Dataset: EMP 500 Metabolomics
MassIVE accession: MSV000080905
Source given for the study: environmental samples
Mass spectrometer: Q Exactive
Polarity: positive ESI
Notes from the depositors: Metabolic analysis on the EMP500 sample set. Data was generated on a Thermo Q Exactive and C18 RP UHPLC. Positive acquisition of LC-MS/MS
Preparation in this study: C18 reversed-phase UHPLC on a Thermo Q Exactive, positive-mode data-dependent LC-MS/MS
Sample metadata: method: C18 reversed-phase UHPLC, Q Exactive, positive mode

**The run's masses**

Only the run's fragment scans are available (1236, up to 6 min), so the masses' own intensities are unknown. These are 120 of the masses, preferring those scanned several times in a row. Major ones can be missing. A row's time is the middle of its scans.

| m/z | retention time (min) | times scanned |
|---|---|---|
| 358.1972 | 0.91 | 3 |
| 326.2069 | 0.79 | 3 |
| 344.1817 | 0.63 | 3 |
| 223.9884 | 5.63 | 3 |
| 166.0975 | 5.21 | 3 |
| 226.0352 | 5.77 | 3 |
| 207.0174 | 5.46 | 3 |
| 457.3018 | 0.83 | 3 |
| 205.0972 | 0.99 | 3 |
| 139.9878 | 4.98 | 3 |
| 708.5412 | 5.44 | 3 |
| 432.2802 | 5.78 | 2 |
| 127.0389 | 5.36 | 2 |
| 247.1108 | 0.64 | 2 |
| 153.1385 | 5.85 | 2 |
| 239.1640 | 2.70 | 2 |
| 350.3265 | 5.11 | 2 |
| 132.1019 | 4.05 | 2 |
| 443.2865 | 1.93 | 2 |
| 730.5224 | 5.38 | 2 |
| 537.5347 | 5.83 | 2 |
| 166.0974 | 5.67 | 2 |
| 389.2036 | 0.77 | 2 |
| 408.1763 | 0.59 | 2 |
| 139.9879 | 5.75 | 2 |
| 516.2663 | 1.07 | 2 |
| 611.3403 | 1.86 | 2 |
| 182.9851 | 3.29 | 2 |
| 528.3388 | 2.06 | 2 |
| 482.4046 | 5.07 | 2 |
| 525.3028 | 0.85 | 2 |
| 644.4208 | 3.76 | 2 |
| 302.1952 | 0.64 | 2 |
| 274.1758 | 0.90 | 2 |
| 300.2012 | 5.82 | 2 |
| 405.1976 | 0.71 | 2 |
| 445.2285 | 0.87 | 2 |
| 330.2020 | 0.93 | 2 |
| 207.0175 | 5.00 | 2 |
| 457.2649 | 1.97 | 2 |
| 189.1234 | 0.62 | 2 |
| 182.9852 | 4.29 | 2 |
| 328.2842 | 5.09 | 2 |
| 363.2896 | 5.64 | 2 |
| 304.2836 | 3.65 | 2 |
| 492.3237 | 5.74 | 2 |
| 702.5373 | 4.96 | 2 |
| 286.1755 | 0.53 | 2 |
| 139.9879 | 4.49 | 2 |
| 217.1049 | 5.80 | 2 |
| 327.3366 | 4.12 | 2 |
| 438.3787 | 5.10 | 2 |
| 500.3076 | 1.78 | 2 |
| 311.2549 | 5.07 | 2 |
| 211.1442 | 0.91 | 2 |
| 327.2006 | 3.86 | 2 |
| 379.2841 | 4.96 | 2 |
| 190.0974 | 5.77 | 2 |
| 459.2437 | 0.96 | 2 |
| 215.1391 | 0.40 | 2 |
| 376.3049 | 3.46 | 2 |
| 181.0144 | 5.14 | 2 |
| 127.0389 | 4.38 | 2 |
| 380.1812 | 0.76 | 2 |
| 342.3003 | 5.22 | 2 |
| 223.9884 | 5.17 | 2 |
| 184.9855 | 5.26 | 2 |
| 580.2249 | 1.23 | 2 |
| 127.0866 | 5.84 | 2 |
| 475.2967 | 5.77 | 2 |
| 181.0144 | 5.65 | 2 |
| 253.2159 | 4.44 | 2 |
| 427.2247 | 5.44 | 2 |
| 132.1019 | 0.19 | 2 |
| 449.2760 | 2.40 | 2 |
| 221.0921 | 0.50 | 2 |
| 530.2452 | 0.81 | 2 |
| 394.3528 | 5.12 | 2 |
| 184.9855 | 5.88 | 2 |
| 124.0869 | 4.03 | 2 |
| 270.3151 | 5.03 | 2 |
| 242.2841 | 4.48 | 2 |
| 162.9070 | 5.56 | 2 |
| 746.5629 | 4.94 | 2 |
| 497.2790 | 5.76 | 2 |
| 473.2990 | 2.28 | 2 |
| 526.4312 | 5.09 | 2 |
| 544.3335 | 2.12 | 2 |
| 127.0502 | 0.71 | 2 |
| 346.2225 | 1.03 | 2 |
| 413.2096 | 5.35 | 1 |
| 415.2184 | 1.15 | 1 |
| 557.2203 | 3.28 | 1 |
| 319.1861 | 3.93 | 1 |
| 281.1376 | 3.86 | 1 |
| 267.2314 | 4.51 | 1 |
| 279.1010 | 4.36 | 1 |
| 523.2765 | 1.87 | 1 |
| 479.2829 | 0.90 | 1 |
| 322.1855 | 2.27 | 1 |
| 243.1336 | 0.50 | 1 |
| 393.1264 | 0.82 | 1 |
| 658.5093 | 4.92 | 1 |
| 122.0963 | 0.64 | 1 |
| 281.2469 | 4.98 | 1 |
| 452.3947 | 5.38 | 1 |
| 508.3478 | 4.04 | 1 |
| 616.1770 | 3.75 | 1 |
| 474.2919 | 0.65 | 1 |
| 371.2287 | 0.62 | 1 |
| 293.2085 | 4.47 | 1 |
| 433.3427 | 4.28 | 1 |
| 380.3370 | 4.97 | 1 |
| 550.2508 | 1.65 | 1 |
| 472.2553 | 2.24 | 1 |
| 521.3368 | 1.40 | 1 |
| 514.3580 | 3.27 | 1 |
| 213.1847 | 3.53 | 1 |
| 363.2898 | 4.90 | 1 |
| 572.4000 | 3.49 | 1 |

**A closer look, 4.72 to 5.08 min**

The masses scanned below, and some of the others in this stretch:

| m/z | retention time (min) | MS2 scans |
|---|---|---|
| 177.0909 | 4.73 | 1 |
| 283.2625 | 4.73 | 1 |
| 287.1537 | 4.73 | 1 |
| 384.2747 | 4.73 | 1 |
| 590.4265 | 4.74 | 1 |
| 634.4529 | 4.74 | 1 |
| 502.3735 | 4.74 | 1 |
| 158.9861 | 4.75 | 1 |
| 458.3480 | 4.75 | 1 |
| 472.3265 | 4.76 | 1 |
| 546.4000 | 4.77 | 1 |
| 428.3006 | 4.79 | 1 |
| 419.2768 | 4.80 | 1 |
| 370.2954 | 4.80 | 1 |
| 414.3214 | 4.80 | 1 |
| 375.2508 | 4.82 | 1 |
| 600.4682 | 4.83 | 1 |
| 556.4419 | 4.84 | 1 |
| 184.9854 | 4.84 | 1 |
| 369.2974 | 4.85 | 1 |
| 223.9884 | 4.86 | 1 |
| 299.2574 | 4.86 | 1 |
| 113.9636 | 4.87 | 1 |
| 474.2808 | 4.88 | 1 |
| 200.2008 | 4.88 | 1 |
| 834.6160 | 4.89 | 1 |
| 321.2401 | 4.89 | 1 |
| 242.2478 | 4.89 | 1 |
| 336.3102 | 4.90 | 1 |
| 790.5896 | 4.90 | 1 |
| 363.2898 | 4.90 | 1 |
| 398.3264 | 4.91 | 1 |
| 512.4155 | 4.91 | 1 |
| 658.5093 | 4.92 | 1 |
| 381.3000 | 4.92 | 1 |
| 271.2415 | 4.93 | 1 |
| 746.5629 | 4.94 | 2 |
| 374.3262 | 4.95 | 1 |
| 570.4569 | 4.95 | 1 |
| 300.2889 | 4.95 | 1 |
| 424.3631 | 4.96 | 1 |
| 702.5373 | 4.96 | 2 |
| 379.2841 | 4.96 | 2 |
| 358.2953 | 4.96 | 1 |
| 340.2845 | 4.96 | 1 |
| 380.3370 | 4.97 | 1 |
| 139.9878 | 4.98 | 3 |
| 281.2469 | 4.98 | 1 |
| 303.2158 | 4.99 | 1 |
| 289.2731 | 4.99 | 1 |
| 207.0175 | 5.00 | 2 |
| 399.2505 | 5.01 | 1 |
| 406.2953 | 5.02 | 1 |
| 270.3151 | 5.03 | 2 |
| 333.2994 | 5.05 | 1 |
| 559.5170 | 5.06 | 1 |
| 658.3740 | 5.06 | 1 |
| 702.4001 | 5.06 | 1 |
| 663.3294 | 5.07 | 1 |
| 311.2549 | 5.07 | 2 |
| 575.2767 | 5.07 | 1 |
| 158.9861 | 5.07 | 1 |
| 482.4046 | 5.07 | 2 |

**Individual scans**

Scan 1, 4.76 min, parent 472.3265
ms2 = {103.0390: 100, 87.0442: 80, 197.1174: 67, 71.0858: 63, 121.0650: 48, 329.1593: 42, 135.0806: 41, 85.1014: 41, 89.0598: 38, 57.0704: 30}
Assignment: [M+NH4]+ of C25H42O7; a weak lead is CCCCCCCCCc1ccc(OCCOCCOCCOCCOCC(=O)O)cc1 or something close to it. (p = 0.52).
Assigned peaks:
329.1593 C16H25O7+ (C9H21N lost)
197.1174 C11H17O3+
135.0806 C9H11O+
121.0650 C8H9O+
103.0390 C4H7O3+
87.0442 C4H7O2+
85.1014 C6H13+
71.0858 C5H11+
57.0704 C4H9+
Possible structures for C25H42O7 [M+NH4]+ (probability):
CCCCCCCCCc1ccc(OCCOCCOCCOCCOCC(=O)O)cc1: 0.21
CCC(C)CCC(CC)c1ccc(OCCOCCOCCOCCOCC(=O)O)cc1: 0.09
CCCCCCC(C)(C)c1ccc(OCCOCCOCCOCCOCC(=O)O)cc1 (in silico): 0.05
none of these: 0.65

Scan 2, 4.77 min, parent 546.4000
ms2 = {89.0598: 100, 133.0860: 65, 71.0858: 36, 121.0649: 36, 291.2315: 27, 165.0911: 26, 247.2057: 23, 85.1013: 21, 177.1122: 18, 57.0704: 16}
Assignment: [M+NH4]+ of C29H52O8; a weak lead is CCCCCCCCCc1ccc(OCCOCCOCCOCCOCCOCCOCCO)cc1 or something close to it. (p = 0.52).
Assigned peaks:
291.2315 C19H31O2+
247.2057 C17H27O+
165.0911 C10H13O2+
121.0649 C8H9O+
85.1013 C6H13+
71.0858 C5H11+
57.0704 C4H9+
Possible structures for C29H52O8 [M+NH4]+ (probability):
CCCCCCCCCc1ccc(OCCOCCOCCOCCOCCOCCOCCO)cc1: 0.22
CCCCCCC(C)(C)c1ccc(OCCOCCOCCOCCOCCOCCOCCO)cc1: 0.18
none of these: 0.60

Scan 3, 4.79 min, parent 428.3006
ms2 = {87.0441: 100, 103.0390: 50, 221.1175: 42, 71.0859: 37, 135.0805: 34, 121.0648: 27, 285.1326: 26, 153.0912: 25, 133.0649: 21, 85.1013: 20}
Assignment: [M+NH4]+ of C23H38O6; a weak lead is 2-[2-[2-[2-(4-nonylphenoxy)ethoxy]ethoxy]ethoxy]acetic acid, CCCCCCCCCc1ccc(OCCOCCOCCOCC(=O)O)cc1 or something close to it. (p = 0.51).
Assigned peaks:
285.1326 C14H21O6+ (C9H21N lost)
221.1175 C13H17O3+
153.0912 C9H13O2+
135.0805 C9H11O+
133.0649 C9H9O+
121.0648 C8H9O+
103.0390 C4H7O3+
87.0441 C4H7O2+
85.1013 C6H13+
71.0859 C5H11+
Possible structures for C23H38O6 [M+NH4]+ (probability):
2-[2-[2-[2-(4-nonylphenoxy)ethoxy]ethoxy]ethoxy]acetic acid, CCCCCCCCCc1ccc(OCCOCCOCCOCC(=O)O)cc1: 0.11
CCC(C)CCC(CC)c1ccc(OCCOCCOCCOCC(=O)O)cc1: 0.08
none of these: 0.81

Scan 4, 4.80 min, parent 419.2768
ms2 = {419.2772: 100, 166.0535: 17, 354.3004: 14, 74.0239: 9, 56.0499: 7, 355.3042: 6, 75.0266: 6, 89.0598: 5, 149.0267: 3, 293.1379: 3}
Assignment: The ion is C23H40NaO5+. Another ion of the same compound would help confirm this.

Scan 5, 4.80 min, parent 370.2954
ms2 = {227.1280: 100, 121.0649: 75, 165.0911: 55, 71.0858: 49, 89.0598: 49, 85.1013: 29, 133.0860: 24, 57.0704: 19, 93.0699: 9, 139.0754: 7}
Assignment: C21H40NO4+; most likely C21H36O4 as [M+NH4]+. No structure assigned. (p = 0.97). Class: Phenol ethers.
Assigned peaks:
227.1280 C12H19O4+ (C9H21N lost)
165.0911 C10H13O2+
139.0754 C8H11O2+
121.0649 C8H9O+
93.0699 C7H9+
85.1013 C6H13+
71.0858 C5H11+
57.0704 C4H9+
Possible structures for C21H36O4 [M+NH4]+ (probability):
CCCCCCC(C)(C)c1ccc(OCCOCCOCCO)cc1: 0.29
none of these: 0.71

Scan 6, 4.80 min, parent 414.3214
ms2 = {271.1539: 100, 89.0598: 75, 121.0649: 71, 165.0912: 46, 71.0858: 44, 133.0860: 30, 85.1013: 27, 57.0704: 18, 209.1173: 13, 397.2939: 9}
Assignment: [M+NH4]+ of C23H40O5; a weak lead is nonoxynol 4, CCCCCCCCCc1ccc(OCCOCCOCCOCCO)cc1 or something close to it. (p = 0.51).
Assigned peaks:
397.2939 C23H41O5+ (NH3 lost)
271.1539 C14H23O5+ (C9H21N lost)
209.1173 C12H17O3+
165.0912 C10H13O2+
121.0649 C8H9O+
85.1013 C6H13+
71.0858 C5H11+
57.0704 C4H9+

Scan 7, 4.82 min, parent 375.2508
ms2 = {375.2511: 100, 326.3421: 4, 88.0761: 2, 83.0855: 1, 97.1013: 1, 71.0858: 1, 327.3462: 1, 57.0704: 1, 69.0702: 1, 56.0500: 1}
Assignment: Appears at about the same time as scan 5, and the two masses fit one molecule, C21H36O4, as [M+NH4]+ there and [M+Na]+ here. Going by this scan only: Tentative composition C23H35O4+. This scan alone may not settle the call.

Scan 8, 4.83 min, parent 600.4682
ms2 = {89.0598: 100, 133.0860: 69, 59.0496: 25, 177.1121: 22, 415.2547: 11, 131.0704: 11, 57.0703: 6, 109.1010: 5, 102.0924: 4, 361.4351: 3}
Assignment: [M+NH4]+ of C30H62O10; probably Polidocanol, CCCCCCCCCCCCOCCOCCOCCOCCOCCOCCOCCOCCOCCO or a near isomer. (p = 0.83).
Assigned peaks:
415.2547 C18H39O10+ (C12H27N lost)
177.1121 C8H17O4+
133.0860 C6H13O3+
131.0704 C6H11O3+
109.1010 C8H13+
89.0598 C4H9O2+
59.0496 C3H7O+
57.0703 C4H9+

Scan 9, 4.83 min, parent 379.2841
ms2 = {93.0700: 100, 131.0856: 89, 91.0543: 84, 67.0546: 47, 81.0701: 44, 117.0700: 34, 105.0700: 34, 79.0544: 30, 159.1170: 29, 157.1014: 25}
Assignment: The ion is C23H39O4+. (p = 1.00).
Assigned peaks:
159.1170 C12H15+
157.1014 C12H13+
131.0856 C10H11+
117.0700 C9H9+
105.0700 C8H9+
93.0700 C7H9+
91.0543 C7H7+
81.0701 C6H9+
79.0544 C6H7+
67.0546 C5H7+

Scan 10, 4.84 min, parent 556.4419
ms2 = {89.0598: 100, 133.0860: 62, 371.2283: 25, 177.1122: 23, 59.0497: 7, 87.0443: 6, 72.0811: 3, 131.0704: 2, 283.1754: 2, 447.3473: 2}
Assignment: [M+NH4]+ of C28H58O9; probably Octaethylene glycol monododecyl ether, CCCCCCCCCCCCOCCOCCOCCOCCOCCOCCOCCOCCO or a near isomer. (p = 0.74).
Assigned peaks:
371.2283 C16H35O9+ (C12H27N lost)
177.1122 C8H17O4+
133.0860 C6H13O3+
89.0598 C4H9O2+
87.0443 C4H7O2+
59.0497 C3H7O+

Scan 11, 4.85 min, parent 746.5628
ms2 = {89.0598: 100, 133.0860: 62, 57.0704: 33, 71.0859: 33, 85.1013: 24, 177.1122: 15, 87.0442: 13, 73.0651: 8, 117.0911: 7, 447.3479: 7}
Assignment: C37H80NO13+; most likely C37H76O13 as [M+NH4]+. No structure assigned. (p = 0.98).
Assigned peaks:
177.1122 C8H17O4+
133.0860 C6H13O3+
117.0911 C6H13O2+
89.0598 C4H9O2+
87.0442 C4H7O2+
85.1013 C6H13+
73.0651 C4H9O+
71.0859 C5H11+
57.0704 C4H9+

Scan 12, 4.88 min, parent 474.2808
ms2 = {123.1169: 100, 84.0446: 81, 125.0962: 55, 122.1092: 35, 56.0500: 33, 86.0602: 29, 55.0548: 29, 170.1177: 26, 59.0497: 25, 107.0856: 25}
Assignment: C22H40N3O8+; most likely C22H36N2O8 as [M+NH4]+. No structure assigned. Another ion of the same compound would help confirm this. (p = 0.79).
Assigned peaks:
170.1177 C9H16NO2+
125.0962 C8H13O+
123.1169 C9H15+
107.0856 C8H11+
86.0602 C4H8NO+
84.0446 C4H6NO+
59.0497 C3H7O+
56.0500 C3H6N+
55.0548 C4H7+

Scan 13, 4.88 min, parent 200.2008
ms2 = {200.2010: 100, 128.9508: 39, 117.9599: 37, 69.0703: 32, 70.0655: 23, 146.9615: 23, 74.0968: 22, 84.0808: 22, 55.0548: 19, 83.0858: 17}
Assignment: C12H26NO+; most likely C12H25NO as [M+H]+. No structure assigned.

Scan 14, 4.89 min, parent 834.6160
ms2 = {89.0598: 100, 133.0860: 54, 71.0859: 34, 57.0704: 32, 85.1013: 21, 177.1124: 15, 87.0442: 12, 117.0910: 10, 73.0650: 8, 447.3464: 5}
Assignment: C41H88NO15+; most likely C41H84O15 as [M+NH4]+. No structure assigned. (p = 0.83).
Assigned peaks:
447.3464 C28H47O4+
177.1124 C8H17O4+
133.0860 C6H13O3+
117.0910 C6H13O2+
89.0598 C4H9O2+
87.0442 C4H7O2+
85.1013 C6H13+
73.0650 C4H9O+
71.0859 C5H11+
57.0704 C4H9+
Possible structures for C41H84O15 [M+NH4]+ (probability):
CCCCCCCCCCCCCOCCOCCOCCOCCOCCOCCOCCOCCOCCOCCOCCOCCOCCOCCO: 0.28
CC(C)CCCCCCCCCCOCCOCCOCCOCCOCCOCCOCCOCCOCCOCCOCCOCCOCCOCCO: 0.06
none of these: 0.66

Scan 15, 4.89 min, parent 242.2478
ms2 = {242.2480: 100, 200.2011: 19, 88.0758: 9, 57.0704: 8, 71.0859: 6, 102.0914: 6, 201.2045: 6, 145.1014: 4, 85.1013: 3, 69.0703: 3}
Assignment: C15H32NO+; most likely C15H31NO as [M+H]+. No structure assigned. (p = 0.99).
Assigned peaks:
242.2480 C15H32NO+ precursor
200.2011 C12H26NO+ (C3H6 lost)
102.0914 C5H12NO+ (C10H20 lost)
88.0758 C4H10NO+ (C11H22 lost)
85.1013 C6H13+ (C9H19NO lost)
71.0859 C5H11+ (C10H21NO lost)
69.0703 C5H9+ (C10H23NO lost)
57.0704 C4H9+ (C11H23NO lost)

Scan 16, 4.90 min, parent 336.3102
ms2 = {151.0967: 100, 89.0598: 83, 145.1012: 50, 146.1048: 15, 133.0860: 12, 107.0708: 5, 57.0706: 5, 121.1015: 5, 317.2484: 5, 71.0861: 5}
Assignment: [M+NH4]+ of C18H38O4; probably Triethylene Glycol Monododecyl Ether, CCCCCCCCCCCCOCCOCCOCCO or a near isomer. (p = 0.79). Class: Organooxygen compounds.
Assigned peaks:
151.0967 C6H15O4+ (C12H27N lost)
121.1015 C9H13+
107.0708 C4H11O3+
71.0861 C5H11+
57.0706 C4H9+
Possible structures for C18H38O4 [M+NH4]+ (probability):
Triethylene Glycol Monododecyl Ether, CCCCCCCCCCCCOCCOCCOCCO: 0.48
none of these: 0.52

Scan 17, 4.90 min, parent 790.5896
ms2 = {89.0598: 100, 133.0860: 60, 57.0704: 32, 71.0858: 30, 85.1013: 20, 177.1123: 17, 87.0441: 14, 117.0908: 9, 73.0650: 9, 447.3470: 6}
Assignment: C39H84NO14+; most likely C39H80O14 as [M+NH4]+. No structure assigned. (p = 0.90). Class: Organooxygen compounds.
Assigned peaks:
177.1123 C8H17O4+
133.0860 C6H13O3+
117.0908 C6H13O2+
89.0598 C4H9O2+
87.0441 C4H7O2+
85.1013 C6H13+
73.0650 C4H9O+
71.0858 C5H11+
57.0704 C4H9+
Possible structures for C39H80O14 [M+NH4]+ (probability):
CCCCCCCCCCCCCOCCOCCOCCOCCOCCOCCOCCOCCOCCOCCOCCOCCOCCO: 0.26
CC(C)CCCCCCCCCCOCCOCCOCCOCCOCCOCCOCCOCCOCCOCCOCCOCCOCCO: 0.05
none of these: 0.69

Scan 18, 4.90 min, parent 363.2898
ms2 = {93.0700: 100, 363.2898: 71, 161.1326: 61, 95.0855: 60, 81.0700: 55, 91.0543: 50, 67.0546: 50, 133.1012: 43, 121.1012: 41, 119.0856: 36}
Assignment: C23H39O3+; most likely C23H40O4 as [M+H-H2O]+. No structure assigned. (p = 0.72).
Assigned peaks:
363.2898 C23H39O3+ precursor
161.1326 C12H17+
133.1012 C10H13+
121.1012 C9H13+
119.0856 C9H11+
95.0855 C7H11+
93.0700 C7H9+
91.0543 C7H7+
81.0700 C6H9+
67.0546 C5H7+

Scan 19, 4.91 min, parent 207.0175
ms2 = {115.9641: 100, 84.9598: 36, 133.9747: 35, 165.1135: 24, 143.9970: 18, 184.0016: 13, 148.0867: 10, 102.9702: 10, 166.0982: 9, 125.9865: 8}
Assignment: Formula: undetermined. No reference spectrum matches.

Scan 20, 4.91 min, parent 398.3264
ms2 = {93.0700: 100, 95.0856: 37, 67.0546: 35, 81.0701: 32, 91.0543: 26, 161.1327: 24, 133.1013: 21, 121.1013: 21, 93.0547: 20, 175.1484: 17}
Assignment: Appears at about the same time as scan 18, and the two masses fit one molecule, C23H40O4, as [M+H-H2O]+ there and [M+NH4]+ here. That would make the ion C23H44NO4+.
Assigned peaks:
175.1484 C13H19+
161.1327 C12H17+
133.1013 C10H13+
121.1013 C9H13+
95.0856 C7H11+
93.0700 C7H9+
93.0547 C3H9O3+
91.0543 C7H7+
81.0701 C6H9+
67.0546 C5H7+
Possible structures for C23H40O4 [M+NH4]+ (probability):
CCCCCC=CCC=CCC=CCC=CCCC(O)COCC(O)CO: 0.31
Persin, CCCCCC=CCC=CCCCCCCCC(=O)CC(O)COC(C)=O: 0.03
none of these: 0.66

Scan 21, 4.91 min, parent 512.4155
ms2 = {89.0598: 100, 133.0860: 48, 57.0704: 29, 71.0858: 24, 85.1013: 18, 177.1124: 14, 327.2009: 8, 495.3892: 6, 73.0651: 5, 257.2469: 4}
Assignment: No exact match. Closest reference: Polidocanol, CCCCCCCCCCCCOCCOCCOCCOCCOCCOCCOCCOCCOCCO ([M+NH4]+ 600.4681), shifted by -88.0524 (-C4H8O2). Ion C26H58NO8+, neutral C26H54O8.
Assigned peaks:
495.3892 C26H55O8+ (NH3 lost)
327.2009 C14H31O8+ (C12H27N lost)
257.2469 C16H33O2+
177.1124 C8H17O4+
133.0860 C6H13O3+
89.0598 C4H9O2+
85.1013 C6H13+
73.0651 C4H9O+
71.0858 C5H11+
57.0704 C4H9+

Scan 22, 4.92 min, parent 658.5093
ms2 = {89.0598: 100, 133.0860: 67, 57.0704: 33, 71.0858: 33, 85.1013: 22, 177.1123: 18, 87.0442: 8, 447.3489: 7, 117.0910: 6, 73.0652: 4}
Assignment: [M+NH4]+ of C33H68O11; a weak lead is C13-Alcohol-10-ethoxylate, CCCCCCCCCCCCCOCCOCCOCCOCCOCCOCCOCCOCCOCCOCCO or something close to it. (p = 0.53).
Assigned peaks:
177.1123 C8H17O4+
133.0860 C6H13O3+
117.0910 C6H13O2+
89.0598 C4H9O2+
87.0442 C4H7O2+
85.1013 C6H13+
73.0652 C4H9O+
71.0858 C5H11+
57.0704 C4H9+
Possible structures for C33H68O11 [M+NH4]+ (probability):
C13-Alcohol-10-ethoxylate, CCCCCCCCCCCCCOCCOCCOCCOCCOCCOCCOCCOCCOCCOCCO: 0.38
CC(C)CCCCCCCCCCOCCOCCOCCOCCOCCOCCOCCOCCOCCOCCO: 0.04
none of these: 0.58

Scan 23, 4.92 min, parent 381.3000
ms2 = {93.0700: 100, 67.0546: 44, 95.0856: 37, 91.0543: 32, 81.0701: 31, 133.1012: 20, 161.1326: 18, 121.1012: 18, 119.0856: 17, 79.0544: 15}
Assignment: Comes out with scan 18, and together they fit one molecule, C23H40O4, as [M+H-H2O]+ there and [M+H]+ here. The ion is then C23H41O4+.
Assigned peaks:
161.1326 C12H17+
133.1012 C10H13+
121.1012 C9H13+
119.0856 C9H11+
95.0856 C7H11+
93.0700 C7H9+
91.0543 C7H7+
81.0701 C6H9+
79.0544 C6H7+
67.0546 C5H7+

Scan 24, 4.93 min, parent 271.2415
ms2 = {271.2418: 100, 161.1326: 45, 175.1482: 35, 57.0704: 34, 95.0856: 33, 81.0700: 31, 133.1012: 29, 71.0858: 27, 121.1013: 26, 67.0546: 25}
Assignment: The ion is C20H31+. (p = 1.00).
Assigned peaks:
271.2418 C20H31+ precursor
175.1482 C13H19+ (C7H12 lost)
161.1326 C12H17+ (C8H14 lost)
133.1012 C10H13+ (C10H18 lost)
121.1013 C9H13+ (C11H18 lost)
95.0856 C7H11+ (C13H20 lost)
81.0700 C6H9+ (C14H22 lost)
71.0858 C5H11+
67.0546 C5H7+
57.0704 C4H9+

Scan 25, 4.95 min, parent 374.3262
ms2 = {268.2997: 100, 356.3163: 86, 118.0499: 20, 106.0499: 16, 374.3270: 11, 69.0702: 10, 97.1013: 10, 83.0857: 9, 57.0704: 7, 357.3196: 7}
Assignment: C21H44NO4+; most likely C21H43NO4 as [M+H]+. No structure assigned. (p = 0.99).
Assigned peaks:
374.3270 C21H44NO4+ precursor
356.3163 C21H42NO3+ (H2O lost)
268.2997 C18H38N+ (C3H6O4 lost)
118.0499 C4H8NO3+
106.0499 C3H8NO3+
97.1013 C7H13+
83.0857 C6H11+
69.0702 C5H9+
57.0704 C4H9+

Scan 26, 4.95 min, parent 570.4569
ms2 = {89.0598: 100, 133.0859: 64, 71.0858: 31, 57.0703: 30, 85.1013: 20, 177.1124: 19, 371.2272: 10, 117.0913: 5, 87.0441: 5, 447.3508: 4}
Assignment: [M+NH4]+ of C29H60O9; a weak lead is CCCCCCCCCCCCCOCCOCCOCCOCCOCCOCCOCCOCCO or something close to it. (p = 0.52). Class: Organooxygen compounds.
Assigned peaks:
371.2272 C16H35O9+ (C13H29N lost)
177.1124 C8H17O4+
133.0859 C6H13O3+
117.0913 C6H13O2+
89.0598 C4H9O2+
87.0441 C4H7O2+
85.1013 C6H13+
71.0858 C5H11+
57.0703 C4H9+
Possible structures for C29H60O9 [M+NH4]+ (probability):
CCCCCCCCCCCCCOCCOCCOCCOCCOCCOCCOCCOCCO: 0.41
CC(C)CCCCCCCCCCOCCOCCOCCOCCOCCOCCOCCOCCO: 0.10
none of these: 0.49

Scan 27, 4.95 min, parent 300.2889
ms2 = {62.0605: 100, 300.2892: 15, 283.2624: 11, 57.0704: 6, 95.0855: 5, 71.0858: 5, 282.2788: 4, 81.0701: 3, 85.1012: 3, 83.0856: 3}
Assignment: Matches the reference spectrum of Palmitoylethanolamide. Formula C18H37NO2, ion [M+H]+, structure C(CCCC)CCCCCCCCCCC(=O)NCCO. Chain, branch and double-bond positions are not determined.
Assigned peaks:
300.2892 C18H38NO2+ precursor
283.2624 C18H35O2+ (NH3 lost)
282.2788 C18H36NO+ (H2O lost)
95.0855 C7H11+
85.1012 C6H13+
83.0856 C6H11+
81.0701 C6H9+
71.0858 C5H11+
62.0605 C2H8NO+
57.0704 C4H9+

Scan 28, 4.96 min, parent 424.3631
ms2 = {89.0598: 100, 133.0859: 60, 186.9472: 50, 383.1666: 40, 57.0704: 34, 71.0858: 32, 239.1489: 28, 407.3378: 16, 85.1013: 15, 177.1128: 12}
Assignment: [M+NH4]+ of C22H46O6; a weak lead is Laureth-5, CCCCCCCCCCCCOCCOCCOCCOCCOCCO or something close to it. (p = 0.58).
Assigned peaks:
407.3378 C22H47O6+ (NH3 lost)
239.1489 C10H23O6+ (C12H27N lost)
85.1013 C6H13+
71.0858 C5H11+
57.0704 C4H9+
Possible structures for C22H46O6 [M+NH4]+ (probability):
Laureth-5, CCCCCCCCCCCCOCCOCCOCCOCCOCCO: 0.45
CCCCCCCCC(CC)COCCOCCOCCOCCOCCO: 0.04
CCCCCCCC(CCCC)OCCOCCOCCOCCOCCO: 0.03
none of these: 0.48

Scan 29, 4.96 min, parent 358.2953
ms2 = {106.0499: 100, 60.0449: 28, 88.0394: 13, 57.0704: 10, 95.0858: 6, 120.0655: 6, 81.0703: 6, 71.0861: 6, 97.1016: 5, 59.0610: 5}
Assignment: The ion is C20H40NO4+. (p = 1.00).
Assigned peaks:
120.0655 C4H10NO3+
106.0499 C3H8NO3+
97.1016 C7H13+
95.0858 C7H11+
88.0394 C3H6NO2+
81.0703 C6H9+
71.0861 C5H11+
60.0449 C2H6NO+
57.0704 C4H9+

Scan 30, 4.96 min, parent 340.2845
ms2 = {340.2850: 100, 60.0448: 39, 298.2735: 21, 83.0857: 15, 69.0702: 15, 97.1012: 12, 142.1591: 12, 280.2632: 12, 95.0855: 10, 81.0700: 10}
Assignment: C20H38NO3+; most likely C20H37NO3 as [M+H]+. No structure assigned. (p = 0.80).
Assigned peaks:
340.2850 C20H38NO3+ precursor
298.2735 C18H36NO2+ (C2H2O lost)
280.2632 C18H34NO+ (C2H4O2 lost)
142.1591 C9H20N+ (C11H18O3 lost)
97.1012 C7H13+
95.0855 C7H11+
83.0857 C6H11+
81.0700 C6H9+
69.0702 C5H9+
60.0448 C2H6NO+

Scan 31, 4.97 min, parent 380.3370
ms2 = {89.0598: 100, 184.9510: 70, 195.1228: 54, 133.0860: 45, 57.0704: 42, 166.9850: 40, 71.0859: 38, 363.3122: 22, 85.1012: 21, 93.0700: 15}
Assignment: [M+NH4]+ of C20H42O5; probably 3,6,9,12-Tetraoxatetracosan-1-ol, CCCCCCCCCCCCOCCOCCOCCOCCO or a near isomer. (p = 0.79).
Assigned peaks:
363.3122 C20H43O5+ (NH3 lost)
195.1228 C8H19O5+ (C12H27N lost)
93.0700 C7H9+
85.1012 C6H13+
71.0859 C5H11+
57.0704 C4H9+

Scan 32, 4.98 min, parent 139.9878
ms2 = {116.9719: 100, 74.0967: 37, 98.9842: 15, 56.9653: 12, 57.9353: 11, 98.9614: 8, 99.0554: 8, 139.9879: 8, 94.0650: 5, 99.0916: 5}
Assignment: Likely inorganic or metal-containing ion. This scan alone may not settle the call. (p = 0.78)

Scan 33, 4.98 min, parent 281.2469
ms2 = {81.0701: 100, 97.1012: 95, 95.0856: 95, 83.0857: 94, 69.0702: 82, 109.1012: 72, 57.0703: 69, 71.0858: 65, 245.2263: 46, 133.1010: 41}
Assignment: The ion is C18H33O2+. (p = 1.00).
Assigned peaks:
245.2263 C18H29+ (2 H2O lost)
133.1010 C10H13+
109.1012 C8H13+ (C10H20O2 lost)
97.1012 C7H13+ (C11H20O2 lost)
95.0856 C7H11+ (C11H22O2 lost)
83.0857 C6H11+ (C12H22O2 lost)
81.0701 C6H9+
71.0858 C5H11+
69.0702 C5H9+
57.0703 C4H9+

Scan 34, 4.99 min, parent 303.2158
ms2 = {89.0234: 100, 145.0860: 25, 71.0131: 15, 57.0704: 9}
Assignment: Tentatively dibutyl 2-butoxybutanedioate, CCCCOC(=O)CC(OCCCC)C(=O)OCCCC (C16H30O5, [M+H]+). (p = 0.60).
Assigned peaks:
145.0860 C7H13O3+ (C9H18O2 lost)
89.0234 C3H5O3+
71.0131 C3H3O2+
57.0704 C4H9+
Possible structures for C16H30O5 [M+H]+ (probability):
dibutyl 2-butoxybutanedioate, CCCCOC(=O)CC(OCCCC)C(=O)OCCCC: 0.60
bis(2-methylpropyl) 2-(2-methylpropoxy)butanedioate, CC(C)COC(=O)CC(OCC(C)C)C(=O)OCC(C)C: 0.09
none of these: 0.31

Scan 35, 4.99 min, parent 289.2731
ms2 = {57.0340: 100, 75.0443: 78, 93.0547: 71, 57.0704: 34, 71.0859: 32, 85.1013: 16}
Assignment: A weak lead: MG O-14:0, C17H36O3, [M+H]+. (p = 0.59).
Assigned peaks:
93.0547 C3H9O3+ (C14H28 lost)
85.1013 C6H13+
75.0443 C3H7O2+
71.0859 C5H11+
57.0704 C4H9+
57.0340 C3H5O+

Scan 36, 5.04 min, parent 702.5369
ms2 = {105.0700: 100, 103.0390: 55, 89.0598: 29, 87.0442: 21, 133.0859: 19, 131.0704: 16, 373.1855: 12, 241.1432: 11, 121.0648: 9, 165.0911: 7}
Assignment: C35H76NO12+; most likely C35H72O12 as [M+NH4]+. No structure assigned. This scan alone may not settle the call. (p = 0.83).
Assigned peaks:
373.1855 C18H29O8+
241.1432 C13H21O4+
165.0911 C10H13O2+
133.0859 C6H13O3+
131.0704 C6H11O3+
121.0648 C8H9O+
105.0700 C8H9+
103.0390 C4H7O3+
89.0598 C4H9O2+
87.0442 C4H7O2+
Possible structures for C35H72O12 [M+NH4]+ (probability):
CCCCCCCCCCCCCOCCOCCOCCOCCOCCOCCOCCOCCOCCOCCOCCO: 0.26
CC(C)CCCCCCCCCCOCCOCCOCCOCCOCCOCCOCCOCCOCCOCCOCCO: 0.07
none of these: 0.67

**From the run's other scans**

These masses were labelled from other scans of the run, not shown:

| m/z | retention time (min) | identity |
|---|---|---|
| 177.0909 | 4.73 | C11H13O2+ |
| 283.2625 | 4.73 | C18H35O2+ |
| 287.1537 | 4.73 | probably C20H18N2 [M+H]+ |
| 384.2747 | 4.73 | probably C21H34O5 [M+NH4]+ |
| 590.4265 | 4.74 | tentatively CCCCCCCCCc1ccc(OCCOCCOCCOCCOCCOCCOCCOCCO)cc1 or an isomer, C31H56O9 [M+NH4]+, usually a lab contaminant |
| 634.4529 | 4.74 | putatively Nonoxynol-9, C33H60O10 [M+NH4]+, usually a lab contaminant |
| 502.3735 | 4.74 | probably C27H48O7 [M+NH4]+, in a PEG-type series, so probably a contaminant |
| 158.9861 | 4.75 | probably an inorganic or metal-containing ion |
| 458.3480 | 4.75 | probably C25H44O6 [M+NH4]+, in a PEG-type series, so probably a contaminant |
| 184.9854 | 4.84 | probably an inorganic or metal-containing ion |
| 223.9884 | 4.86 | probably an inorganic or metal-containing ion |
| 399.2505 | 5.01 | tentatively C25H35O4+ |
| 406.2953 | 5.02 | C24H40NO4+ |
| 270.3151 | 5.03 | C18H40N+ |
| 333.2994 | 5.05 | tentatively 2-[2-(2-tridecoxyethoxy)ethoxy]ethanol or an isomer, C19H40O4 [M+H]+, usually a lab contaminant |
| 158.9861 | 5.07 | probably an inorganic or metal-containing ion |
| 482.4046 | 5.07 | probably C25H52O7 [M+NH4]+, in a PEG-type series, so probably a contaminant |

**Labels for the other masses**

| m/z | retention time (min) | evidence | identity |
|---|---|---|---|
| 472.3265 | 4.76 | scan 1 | tentatively CCCCCCCCCc1ccc(OCCOCCOCCOCCOCC(=O)O)cc1 or an isomer, C25H42O7 [M+NH4]+, usually a lab contaminant |
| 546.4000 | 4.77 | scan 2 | tentatively CCCCCCCCCc1ccc(OCCOCCOCCOCCOCCOCCOCCO)cc1 or an isomer, C29H52O8 [M+NH4]+, usually a lab contaminant |
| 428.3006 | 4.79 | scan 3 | tentatively 2-[2-[2-[2-(4-nonylphenoxy)ethoxy]ethoxy]ethoxy]acetic acid or an isomer, C23H38O6 [M+NH4]+, usually a lab contaminant |
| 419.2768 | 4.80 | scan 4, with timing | probably [M+Na]+ of the molecule that gives 414.3214 (tentatively nonoxynol 4 or an isomer), usually a lab contaminant |
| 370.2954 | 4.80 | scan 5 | probably C21H36O4 [M+NH4]+, in a PEG-type series, so probably a contaminant |
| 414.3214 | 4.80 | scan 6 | tentatively nonoxynol 4 or an isomer, C23H40O5 [M+NH4]+, usually a lab contaminant |
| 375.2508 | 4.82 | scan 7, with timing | tentatively C23H35O4+, though it may just be [M+Na]+ of the molecule that gives 370.2954 (C21H36O4) |
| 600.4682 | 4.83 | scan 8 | likely Polidocanol or an isomer, C30H62O10 [M+NH4]+, usually a lab contaminant |
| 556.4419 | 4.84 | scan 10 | likely Octaethylene glycol monododecyl ether or an isomer, C28H58O9 [M+NH4]+, usually a lab contaminant |
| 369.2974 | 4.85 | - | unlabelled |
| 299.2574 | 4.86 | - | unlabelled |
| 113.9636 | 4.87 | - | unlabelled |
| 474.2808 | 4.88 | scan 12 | probably C22H36N2O8 [M+NH4]+ |
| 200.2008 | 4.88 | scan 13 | probably C12H25NO [M+H]+ |
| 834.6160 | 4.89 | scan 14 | probably C41H84O15 [M+NH4]+ |
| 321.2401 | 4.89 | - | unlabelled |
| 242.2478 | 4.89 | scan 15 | probably C15H31NO [M+H]+ |
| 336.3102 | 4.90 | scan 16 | likely Triethylene Glycol Monododecyl Ether or an isomer, C18H38O4 [M+NH4]+, usually a lab contaminant |
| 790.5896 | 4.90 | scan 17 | probably C39H80O14 [M+NH4]+ |
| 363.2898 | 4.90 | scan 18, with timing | probably [M+H-H2O]+ of the molecule that gives 381.3000 (C23H40O4) |
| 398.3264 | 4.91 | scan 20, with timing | probably [M+NH4]+ of the molecule that gives 381.3000 (C23H40O4) |
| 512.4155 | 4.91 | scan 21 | probably C26H54O8 [M+NH4]+ |
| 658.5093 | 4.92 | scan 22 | tentatively C13-Alcohol-10-ethoxylate or an isomer, C33H68O11 [M+NH4]+, usually a lab contaminant |
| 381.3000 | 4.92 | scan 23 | probably C23H40O4 [M+H]+ |
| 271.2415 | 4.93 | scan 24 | C20H31+ |
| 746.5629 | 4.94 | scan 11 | probably C37H76O13 [M+NH4]+ |
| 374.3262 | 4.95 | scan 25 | probably C21H43NO4 [M+H]+ |
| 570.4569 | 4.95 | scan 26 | tentatively CCCCCCCCCCCCCOCCOCCOCCOCCOCCOCCOCCOCCO or an isomer, C29H60O9 [M+NH4]+, usually a lab contaminant |
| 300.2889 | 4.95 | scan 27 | putatively Palmitoylethanolamide or an isomer, C18H37NO2 [M+H]+ |
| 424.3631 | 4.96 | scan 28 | tentatively Laureth-5 or an isomer, C22H46O6 [M+NH4]+, usually a lab contaminant |
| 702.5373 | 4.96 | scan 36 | probably C35H72O12 [M+NH4]+ |
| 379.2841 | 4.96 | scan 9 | C23H39O4+ |
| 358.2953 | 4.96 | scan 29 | C20H40NO4+ |
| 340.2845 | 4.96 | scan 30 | probably C20H37NO3 [M+H]+ |
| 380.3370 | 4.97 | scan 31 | likely 3,6,9,12-Tetraoxatetracosan-1-ol or an isomer, C20H42O5 [M+NH4]+, usually a lab contaminant |
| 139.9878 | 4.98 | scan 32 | probably an inorganic or metal-containing ion |
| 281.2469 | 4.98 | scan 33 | C18H33O2+ |
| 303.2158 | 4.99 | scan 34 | tentatively dibutyl 2-butoxybutanedioate, C16H30O5 [M+H]+, usually a lab contaminant |
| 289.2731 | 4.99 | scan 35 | tentatively MG O-14:0, C17H36O3 [M+H]+ |
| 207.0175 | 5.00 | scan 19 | unlabelled |
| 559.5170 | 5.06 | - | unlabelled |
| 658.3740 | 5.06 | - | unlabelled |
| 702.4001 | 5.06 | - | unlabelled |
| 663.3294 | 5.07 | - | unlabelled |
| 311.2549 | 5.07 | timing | probably [M+Na]+ of the molecule that gives 289.2731 (tentatively MG O-14:0) |
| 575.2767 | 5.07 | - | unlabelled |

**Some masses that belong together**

- At 4.80 min, 2 masses probably come from one molecule, tentatively nonoxynol 4 or an isomer (C23H40O5), usually a lab contaminant: 414.3214 [M+NH4]+ and 419.2768 [M+Na]+.
- At 4.92 min, 3 masses probably come from one molecule, C23H40O4: 381.3000 [M+H]+, 398.3264 [M+NH4]+ and 363.2898 [M+H-H2O]+.
- At 4.99 min, 2 masses probably come from one molecule, tentatively MG O-14:0 (C17H36O3): 289.2731 [M+H]+ and 311.2549 [M+Na]+.